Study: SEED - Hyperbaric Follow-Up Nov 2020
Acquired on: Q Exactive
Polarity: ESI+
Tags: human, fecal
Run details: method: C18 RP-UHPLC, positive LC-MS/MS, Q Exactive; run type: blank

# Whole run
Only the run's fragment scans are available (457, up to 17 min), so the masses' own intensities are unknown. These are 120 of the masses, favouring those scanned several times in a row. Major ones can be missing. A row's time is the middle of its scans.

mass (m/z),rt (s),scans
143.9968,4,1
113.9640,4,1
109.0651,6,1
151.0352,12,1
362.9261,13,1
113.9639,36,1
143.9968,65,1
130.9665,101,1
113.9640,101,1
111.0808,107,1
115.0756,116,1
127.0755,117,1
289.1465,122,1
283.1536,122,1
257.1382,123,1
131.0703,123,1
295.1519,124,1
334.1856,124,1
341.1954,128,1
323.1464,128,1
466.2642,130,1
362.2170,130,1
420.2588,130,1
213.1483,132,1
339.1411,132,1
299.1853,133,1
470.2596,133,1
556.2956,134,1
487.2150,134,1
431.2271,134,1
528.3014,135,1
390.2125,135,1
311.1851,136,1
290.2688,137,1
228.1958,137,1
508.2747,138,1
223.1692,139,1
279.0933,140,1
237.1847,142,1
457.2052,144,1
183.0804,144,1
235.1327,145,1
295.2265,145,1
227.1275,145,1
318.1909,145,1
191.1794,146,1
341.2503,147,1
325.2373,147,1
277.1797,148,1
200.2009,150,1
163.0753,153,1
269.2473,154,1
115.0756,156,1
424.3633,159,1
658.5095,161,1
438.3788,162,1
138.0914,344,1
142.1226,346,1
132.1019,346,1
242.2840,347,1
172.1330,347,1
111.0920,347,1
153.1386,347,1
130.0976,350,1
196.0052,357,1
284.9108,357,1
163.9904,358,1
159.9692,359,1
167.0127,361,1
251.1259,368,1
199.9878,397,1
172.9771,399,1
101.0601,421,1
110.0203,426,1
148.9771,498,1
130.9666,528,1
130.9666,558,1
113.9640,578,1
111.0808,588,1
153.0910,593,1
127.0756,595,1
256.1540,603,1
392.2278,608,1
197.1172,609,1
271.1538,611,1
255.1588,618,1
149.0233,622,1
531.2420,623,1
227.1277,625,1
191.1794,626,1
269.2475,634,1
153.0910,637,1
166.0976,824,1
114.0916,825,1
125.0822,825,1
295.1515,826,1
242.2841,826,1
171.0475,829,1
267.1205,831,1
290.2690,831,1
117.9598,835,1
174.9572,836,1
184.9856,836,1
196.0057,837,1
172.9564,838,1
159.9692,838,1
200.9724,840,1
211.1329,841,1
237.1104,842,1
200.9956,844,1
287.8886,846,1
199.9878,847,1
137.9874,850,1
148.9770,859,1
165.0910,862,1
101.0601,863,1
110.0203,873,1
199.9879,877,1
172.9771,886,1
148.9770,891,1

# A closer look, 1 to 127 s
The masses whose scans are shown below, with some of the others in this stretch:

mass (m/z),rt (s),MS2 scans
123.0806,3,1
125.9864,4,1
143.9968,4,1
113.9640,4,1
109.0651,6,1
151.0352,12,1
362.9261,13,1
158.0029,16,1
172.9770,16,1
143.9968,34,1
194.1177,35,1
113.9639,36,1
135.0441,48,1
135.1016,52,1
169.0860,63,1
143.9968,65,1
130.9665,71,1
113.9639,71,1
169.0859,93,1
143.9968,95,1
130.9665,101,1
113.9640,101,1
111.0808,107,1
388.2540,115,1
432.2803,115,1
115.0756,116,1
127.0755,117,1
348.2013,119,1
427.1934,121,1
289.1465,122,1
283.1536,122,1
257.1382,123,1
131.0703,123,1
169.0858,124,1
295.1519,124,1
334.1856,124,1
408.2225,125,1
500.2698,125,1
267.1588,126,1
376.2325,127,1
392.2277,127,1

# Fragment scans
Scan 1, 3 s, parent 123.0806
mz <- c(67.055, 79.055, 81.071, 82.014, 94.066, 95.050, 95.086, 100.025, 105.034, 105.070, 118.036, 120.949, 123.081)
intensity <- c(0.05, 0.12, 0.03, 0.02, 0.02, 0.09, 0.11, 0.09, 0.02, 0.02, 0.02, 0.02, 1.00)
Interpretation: C8H11O+; most likely C8H10O as [M+H]+. No structure assigned.
Peaks:
m/z 67.055 C5H7+ (C3H4O lost)
m/z 79.055 C6H7+ (C2H4O lost)
m/z 81.071 C6H9+ (C2H2O lost)
m/z 95.050 C6H7O+ (C2H4 lost)
m/z 95.086 C7H11+ (CO lost)
m/z 105.070 C8H9+ (H2O lost)
m/z 123.081 precursor

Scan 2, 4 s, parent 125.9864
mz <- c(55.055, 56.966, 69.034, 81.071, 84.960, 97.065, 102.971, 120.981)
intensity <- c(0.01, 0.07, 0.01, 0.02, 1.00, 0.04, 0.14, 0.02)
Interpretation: Reads as calcium adduct ion (CaC3H4NO2+).

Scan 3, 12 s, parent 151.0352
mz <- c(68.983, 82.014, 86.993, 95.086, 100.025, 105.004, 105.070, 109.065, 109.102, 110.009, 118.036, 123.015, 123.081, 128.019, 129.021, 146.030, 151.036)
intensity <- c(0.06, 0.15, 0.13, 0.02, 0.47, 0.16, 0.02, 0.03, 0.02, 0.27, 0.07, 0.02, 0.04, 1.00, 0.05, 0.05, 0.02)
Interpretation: Reads as magnesium adduct ion (MgC5H7N2O2+).

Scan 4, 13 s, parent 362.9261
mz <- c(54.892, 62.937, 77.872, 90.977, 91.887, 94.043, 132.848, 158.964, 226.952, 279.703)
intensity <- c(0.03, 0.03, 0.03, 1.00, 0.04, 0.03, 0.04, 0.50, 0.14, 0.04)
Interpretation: Likely salt cluster ion.

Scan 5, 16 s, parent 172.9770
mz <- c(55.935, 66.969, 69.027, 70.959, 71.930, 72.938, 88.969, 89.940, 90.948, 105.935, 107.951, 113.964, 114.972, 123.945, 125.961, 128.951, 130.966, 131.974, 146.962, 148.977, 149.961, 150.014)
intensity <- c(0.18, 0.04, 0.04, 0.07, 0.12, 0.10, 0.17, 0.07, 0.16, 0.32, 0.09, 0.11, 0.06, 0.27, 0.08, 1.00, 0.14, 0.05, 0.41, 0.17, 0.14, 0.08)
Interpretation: Likely inorganic or metal-containing ion.

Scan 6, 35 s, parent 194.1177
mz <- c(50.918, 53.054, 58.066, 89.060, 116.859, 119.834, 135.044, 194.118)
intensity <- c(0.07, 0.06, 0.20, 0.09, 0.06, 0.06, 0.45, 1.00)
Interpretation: Tentative composition C11H16NO2+.
Peaks:
m/z 58.066 C3H8N+
m/z 135.044 C8H7O2+ (C3H9N lost)
m/z 194.118 precursor
Structure candidates for C11H16NO2 [M]+, most likely first:
(3-carboxyphenyl)methyl-trimethylazanium, C[N+](C)(C)Cc1cccc(C(=O)O)c1 47%
(4-carboxyphenyl)methyl-trimethylazanium, C[N+](C)(C)Cc1ccc(C(=O)O)cc1 5%
something else 48%

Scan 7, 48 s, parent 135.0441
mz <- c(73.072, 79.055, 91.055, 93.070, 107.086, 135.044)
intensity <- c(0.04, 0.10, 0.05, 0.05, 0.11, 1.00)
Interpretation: C8H7O2+; most likely C8H6O2 as [M+H]+. No structure assigned.

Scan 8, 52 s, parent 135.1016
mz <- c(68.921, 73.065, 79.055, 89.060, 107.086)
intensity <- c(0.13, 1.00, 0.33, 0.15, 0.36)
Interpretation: Likely 2-(2-Ethoxyethoxy)ethanol, CCOCCOCCO (C6H14O3, [M+H]+). Class: Organooxygen compounds.
Peaks:
m/z 73.065 C4H9O+ from *CCOCC
m/z 89.060 C4H9O2+ (C2H6O lost)
Structure candidates for C6H14O3 [M+H]+, most likely first:
2-(2-Ethoxyethoxy)ethanol, CCOCCOCCO 76%
something else 24%

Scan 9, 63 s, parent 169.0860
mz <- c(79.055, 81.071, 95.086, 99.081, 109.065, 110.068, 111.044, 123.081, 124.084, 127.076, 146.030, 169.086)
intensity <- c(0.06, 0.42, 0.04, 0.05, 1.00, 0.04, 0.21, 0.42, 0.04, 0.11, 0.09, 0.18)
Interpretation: C9H13O3+; most likely C9H12O3 as [M+H]+. No structure assigned.
Peaks:
m/z 79.055 C6H7+ (C3H6O3 lost)
m/z 81.071 C6H9+ (C3H4O3 lost)
m/z 99.081 C6H11O+ (C3H2O2 lost)
m/z 109.065 C7H9O+ (C2H4O2 lost)
m/z 111.044 C6H7O2+ (C3H6O lost)
m/z 123.081 C8H11O+ (CH2O2 lost)
m/z 127.076 C7H11O2+ (C2H2O lost)
m/z 169.086 precursor
Structure candidates for C9H12O3 [M+H]+, most likely first:
3-methyl-2-(3-oxobutyl)-2H-furan-5-one, CC(=O)CCC1OC(=O)C=C1C 16%
CC(=O)CCC1=C(C)COC1=O (in silico) 8%
3,5-dimethyl-5-(2-oxopropyl)furan-2-one, CC(=O)CC1(C)C=C(C)C(=O)O1 5%
2-(3-oxobutyl)cyclopentane-1,3-dione, CC(=O)CCC1C(=O)CCC1=O 3%
something else 68%

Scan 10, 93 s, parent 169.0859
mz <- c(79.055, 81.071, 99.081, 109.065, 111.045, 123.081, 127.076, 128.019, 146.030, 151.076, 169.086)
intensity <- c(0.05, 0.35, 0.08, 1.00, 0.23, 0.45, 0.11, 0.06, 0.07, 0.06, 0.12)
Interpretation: C9H13O3+; most likely C9H12O3 as [M+H]+. No structure assigned.
Peaks:
m/z 79.055 C6H7+ (C3H6O3 lost)
m/z 81.071 C6H9+ (C3H4O3 lost)
m/z 99.081 C6H11O+ (C3H2O2 lost)
m/z 109.065 C7H9O+ (C2H4O2 lost)
m/z 111.045 C6H7O2+ (C3H6O lost)
m/z 123.081 C8H11O+ (CH2O2 lost)
m/z 127.076 C7H11O2+ (C2H2O lost)
m/z 151.076 C9H11O2+ (H2O lost)
m/z 169.086 precursor
Structure candidates for C9H12O3 [M+H]+, most likely first:
3-methyl-2-(3-oxobutyl)-2H-furan-5-one, CC(=O)CCC1OC(=O)C=C1C 14%
3,5-dimethyl-5-(2-oxopropyl)furan-2-one, CC(=O)CC1(C)C=C(C)C(=O)O1 14%
CC(=O)CCC1=C(C)COC1=O (in silico) 5%
something else 67%

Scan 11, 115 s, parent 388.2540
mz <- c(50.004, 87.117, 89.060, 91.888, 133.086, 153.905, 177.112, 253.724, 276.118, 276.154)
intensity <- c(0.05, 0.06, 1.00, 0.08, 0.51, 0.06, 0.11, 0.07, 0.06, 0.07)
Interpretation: Likely Octaethylene glycol, OCCOCCOCCOCCOCCOCCOCCOCCO (C16H34O9, [M+NH4]+). Class: Organooxygen compounds.
Peaks:
m/z 87.117 C6H15+
m/z 89.060 C4H9O2+ from *CCOCCO
m/z 133.086 C6H13O3+ from *CCOCCOCCO
Structure candidates for C16H34O9 [M+NH4]+, most likely first:
Octaethylene glycol, OCCOCCOCCOCCOCCOCCOCCOCCO 89%
something else 11%

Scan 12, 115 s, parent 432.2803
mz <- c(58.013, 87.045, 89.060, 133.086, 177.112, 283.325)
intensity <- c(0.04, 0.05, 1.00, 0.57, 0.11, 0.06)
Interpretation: Likely Nonaethylene glycol, OCCOCCOCCOCCOCCOCCOCCOCCOCCO (C18H38O10, [M+NH4]+).
Peaks:
m/z 87.045 C4H7O2+
m/z 89.060 C4H9O2+ from *CCOCCO
m/z 133.086 C6H13O3+ from *CCOCCOCCO
m/z 177.112 C8H17O4+ from *CCOCCOCCOCCO
Structure candidates for C18H38O10 [M+NH4]+, most likely first:
Nonaethylene glycol, OCCOCCOCCOCCOCCOCCOCCOCCOCCO 87%
something else 13%

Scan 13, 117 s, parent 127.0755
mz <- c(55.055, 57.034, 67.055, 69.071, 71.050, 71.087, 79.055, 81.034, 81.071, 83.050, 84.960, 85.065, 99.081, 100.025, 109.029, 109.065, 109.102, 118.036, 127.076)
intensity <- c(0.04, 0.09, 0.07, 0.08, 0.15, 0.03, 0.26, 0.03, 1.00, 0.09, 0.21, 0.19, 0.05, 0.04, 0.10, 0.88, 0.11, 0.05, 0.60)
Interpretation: C7H11O2+; most likely C7H10O2 as [M+H]+. No structure assigned.
Peaks:
m/z 55.055 C4H7+ (C3H4O2 lost)
m/z 57.034 C3H5O+ (C4H6O lost)
m/z 67.055 C5H7+ (C2H4O2 lost)
m/z 69.071 C5H9+ (C2H2O2 lost)
m/z 71.050 C4H7O+ (C3H4O lost)
m/z 79.055 C6H7+ (CH4O2 lost)
m/z 81.071 C6H9+ (CH2O2 lost)
m/z 83.050 C5H7O+ (C2H4O lost)
m/z 85.065 C5H9O+ (C2H2O lost)
m/z 99.081 C6H11O+ (CO lost)
m/z 109.065 C7H9O+ (H2O lost)
m/z 127.076 precursor

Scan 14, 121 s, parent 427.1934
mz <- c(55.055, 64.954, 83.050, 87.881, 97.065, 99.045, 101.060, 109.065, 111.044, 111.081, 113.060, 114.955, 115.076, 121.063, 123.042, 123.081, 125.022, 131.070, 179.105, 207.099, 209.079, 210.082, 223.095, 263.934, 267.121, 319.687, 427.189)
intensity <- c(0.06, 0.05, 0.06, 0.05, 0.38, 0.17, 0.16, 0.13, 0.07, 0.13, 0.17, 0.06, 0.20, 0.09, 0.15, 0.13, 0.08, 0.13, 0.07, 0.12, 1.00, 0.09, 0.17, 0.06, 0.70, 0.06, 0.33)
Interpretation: Fragments with one fitting formula: 123.081 C8H11O+, 115.076 C6H11O2+, 113.060 C6H9O2+, 111.081 C7H11O+, 111.044 C6H7O2+, 109.065 C7H9O+, 101.060 C5H9O2+, 99.045 C5H7O2+, 97.065 C6H9O+, 83.050 C5H7O+. Ranked ion formulas (unconfirmed): C19H32NaO9+ 0.19.

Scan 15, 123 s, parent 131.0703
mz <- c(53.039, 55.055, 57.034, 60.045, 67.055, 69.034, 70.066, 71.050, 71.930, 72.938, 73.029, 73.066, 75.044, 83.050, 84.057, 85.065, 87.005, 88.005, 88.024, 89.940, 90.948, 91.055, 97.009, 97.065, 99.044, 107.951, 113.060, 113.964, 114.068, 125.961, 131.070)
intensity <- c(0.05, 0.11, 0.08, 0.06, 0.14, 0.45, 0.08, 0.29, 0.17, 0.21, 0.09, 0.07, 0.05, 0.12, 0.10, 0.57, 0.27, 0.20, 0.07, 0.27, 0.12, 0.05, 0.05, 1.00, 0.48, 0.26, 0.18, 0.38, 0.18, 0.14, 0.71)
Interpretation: C6H11O3+; most likely C6H10O3 as [M+H]+. No structure assigned.

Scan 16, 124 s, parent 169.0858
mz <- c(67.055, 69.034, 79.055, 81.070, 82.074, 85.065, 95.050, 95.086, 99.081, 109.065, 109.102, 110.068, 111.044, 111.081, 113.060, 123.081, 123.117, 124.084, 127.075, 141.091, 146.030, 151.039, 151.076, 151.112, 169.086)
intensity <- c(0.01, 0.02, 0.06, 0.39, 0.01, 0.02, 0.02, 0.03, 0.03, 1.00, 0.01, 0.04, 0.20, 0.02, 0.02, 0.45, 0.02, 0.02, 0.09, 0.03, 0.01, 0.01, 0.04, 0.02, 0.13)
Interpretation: Ion formula C9H13O3+; adduct and structure open.
Peaks:
m/z 79.055 C6H7+ (C3H6O3 lost)
m/z 81.070 C6H9+ (C3H4O3 lost)
m/z 109.065 C7H9O+ (C2H4O2 lost)
m/z 111.044 C6H7O2+ (C3H6O lost)
m/z 123.081 C8H11O+ (CH2O2 lost)
m/z 127.075 C7H11O2+ (C2H2O lost)
m/z 169.086 precursor

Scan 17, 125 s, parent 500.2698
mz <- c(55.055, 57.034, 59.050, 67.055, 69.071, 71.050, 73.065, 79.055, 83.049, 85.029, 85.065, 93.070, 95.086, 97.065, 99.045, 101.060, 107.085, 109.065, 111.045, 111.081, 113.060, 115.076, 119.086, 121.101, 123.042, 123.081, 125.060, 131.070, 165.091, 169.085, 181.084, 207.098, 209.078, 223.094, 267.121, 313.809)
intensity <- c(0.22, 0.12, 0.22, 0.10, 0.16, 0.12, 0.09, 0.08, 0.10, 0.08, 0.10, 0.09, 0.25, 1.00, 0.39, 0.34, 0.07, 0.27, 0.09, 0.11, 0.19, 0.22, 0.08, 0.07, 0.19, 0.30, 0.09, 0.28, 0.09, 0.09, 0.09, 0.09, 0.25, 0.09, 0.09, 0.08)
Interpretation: Fragments with one fitting formula: 131.070 C6H11O3+, 125.060 C7H9O2+, 123.081 C8H11O+, 121.101 C9H13+, 115.076 C6H11O2+, 113.060 C6H9O2+, 111.081 C7H11O+, 111.045 C6H7O2+, 109.065 C7H9O+, 107.085 C8H11+, 101.060 C5H9O2+, 99.045 C5H7O2+, 97.065 C6H9O+, 95.086 C7H11+, 93.070 C7H9+, 85.065 C5H9O+, 85.029 C4H5O2+, 83.049 C5H7O+, 79.055 C6H7+, 73.065 C4H9O+, 71.050 C4H7O+, 67.055 C5H7+.

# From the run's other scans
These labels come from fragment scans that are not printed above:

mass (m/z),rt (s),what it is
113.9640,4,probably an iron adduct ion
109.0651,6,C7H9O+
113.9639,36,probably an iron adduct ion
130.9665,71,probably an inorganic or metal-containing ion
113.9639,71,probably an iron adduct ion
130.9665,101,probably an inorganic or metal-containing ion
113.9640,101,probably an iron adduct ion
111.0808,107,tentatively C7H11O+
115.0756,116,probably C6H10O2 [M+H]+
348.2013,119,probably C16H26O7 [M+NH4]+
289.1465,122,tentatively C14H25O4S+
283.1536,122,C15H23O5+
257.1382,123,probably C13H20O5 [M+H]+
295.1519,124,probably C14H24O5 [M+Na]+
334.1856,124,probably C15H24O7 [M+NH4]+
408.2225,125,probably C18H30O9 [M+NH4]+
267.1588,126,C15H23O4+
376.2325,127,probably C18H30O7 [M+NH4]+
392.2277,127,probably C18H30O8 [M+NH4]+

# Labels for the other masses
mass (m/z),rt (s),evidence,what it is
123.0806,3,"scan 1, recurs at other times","probably C8H10O [M+H]+ (perhaps background, or a peak's tail)"
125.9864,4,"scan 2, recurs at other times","probably a calcium adduct ion (perhaps background, or a peak's tail)"
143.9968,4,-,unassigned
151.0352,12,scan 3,probably a magnesium adduct ion
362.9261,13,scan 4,probably a salt cluster ion
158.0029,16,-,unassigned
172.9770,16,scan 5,probably an inorganic or metal-containing ion
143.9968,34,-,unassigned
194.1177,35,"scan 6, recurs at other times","tentatively C11H16NO2+ (perhaps background, or a peak's tail)"
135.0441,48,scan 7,probably C8H6O2 [M+H]+
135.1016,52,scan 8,"likely 2-(2-Ethoxyethoxy)ethanol, C6H14O3 [M+H]+, usually a lab contaminant"
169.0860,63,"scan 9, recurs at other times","probably C9H12O3 [M+H]+ (perhaps background, or a peak's tail)"
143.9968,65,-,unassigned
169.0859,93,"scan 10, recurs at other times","probably C9H12O3 [M+H]+ (perhaps background, or a peak's tail)"
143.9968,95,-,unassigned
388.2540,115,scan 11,"likely Octaethylene glycol, C16H34O9 [M+NH4]+, usually a lab contaminant"
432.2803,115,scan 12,"likely Nonaethylene glycol, C18H38O10 [M+NH4]+, usually a lab contaminant"
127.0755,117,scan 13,probably C7H10O2 [M+H]+
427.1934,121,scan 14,unassigned
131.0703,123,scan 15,probably C6H10O3 [M+H]+
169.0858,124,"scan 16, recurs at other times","C9H13O3+ (perhaps background, or a peak's tail)"
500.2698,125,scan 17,unassigned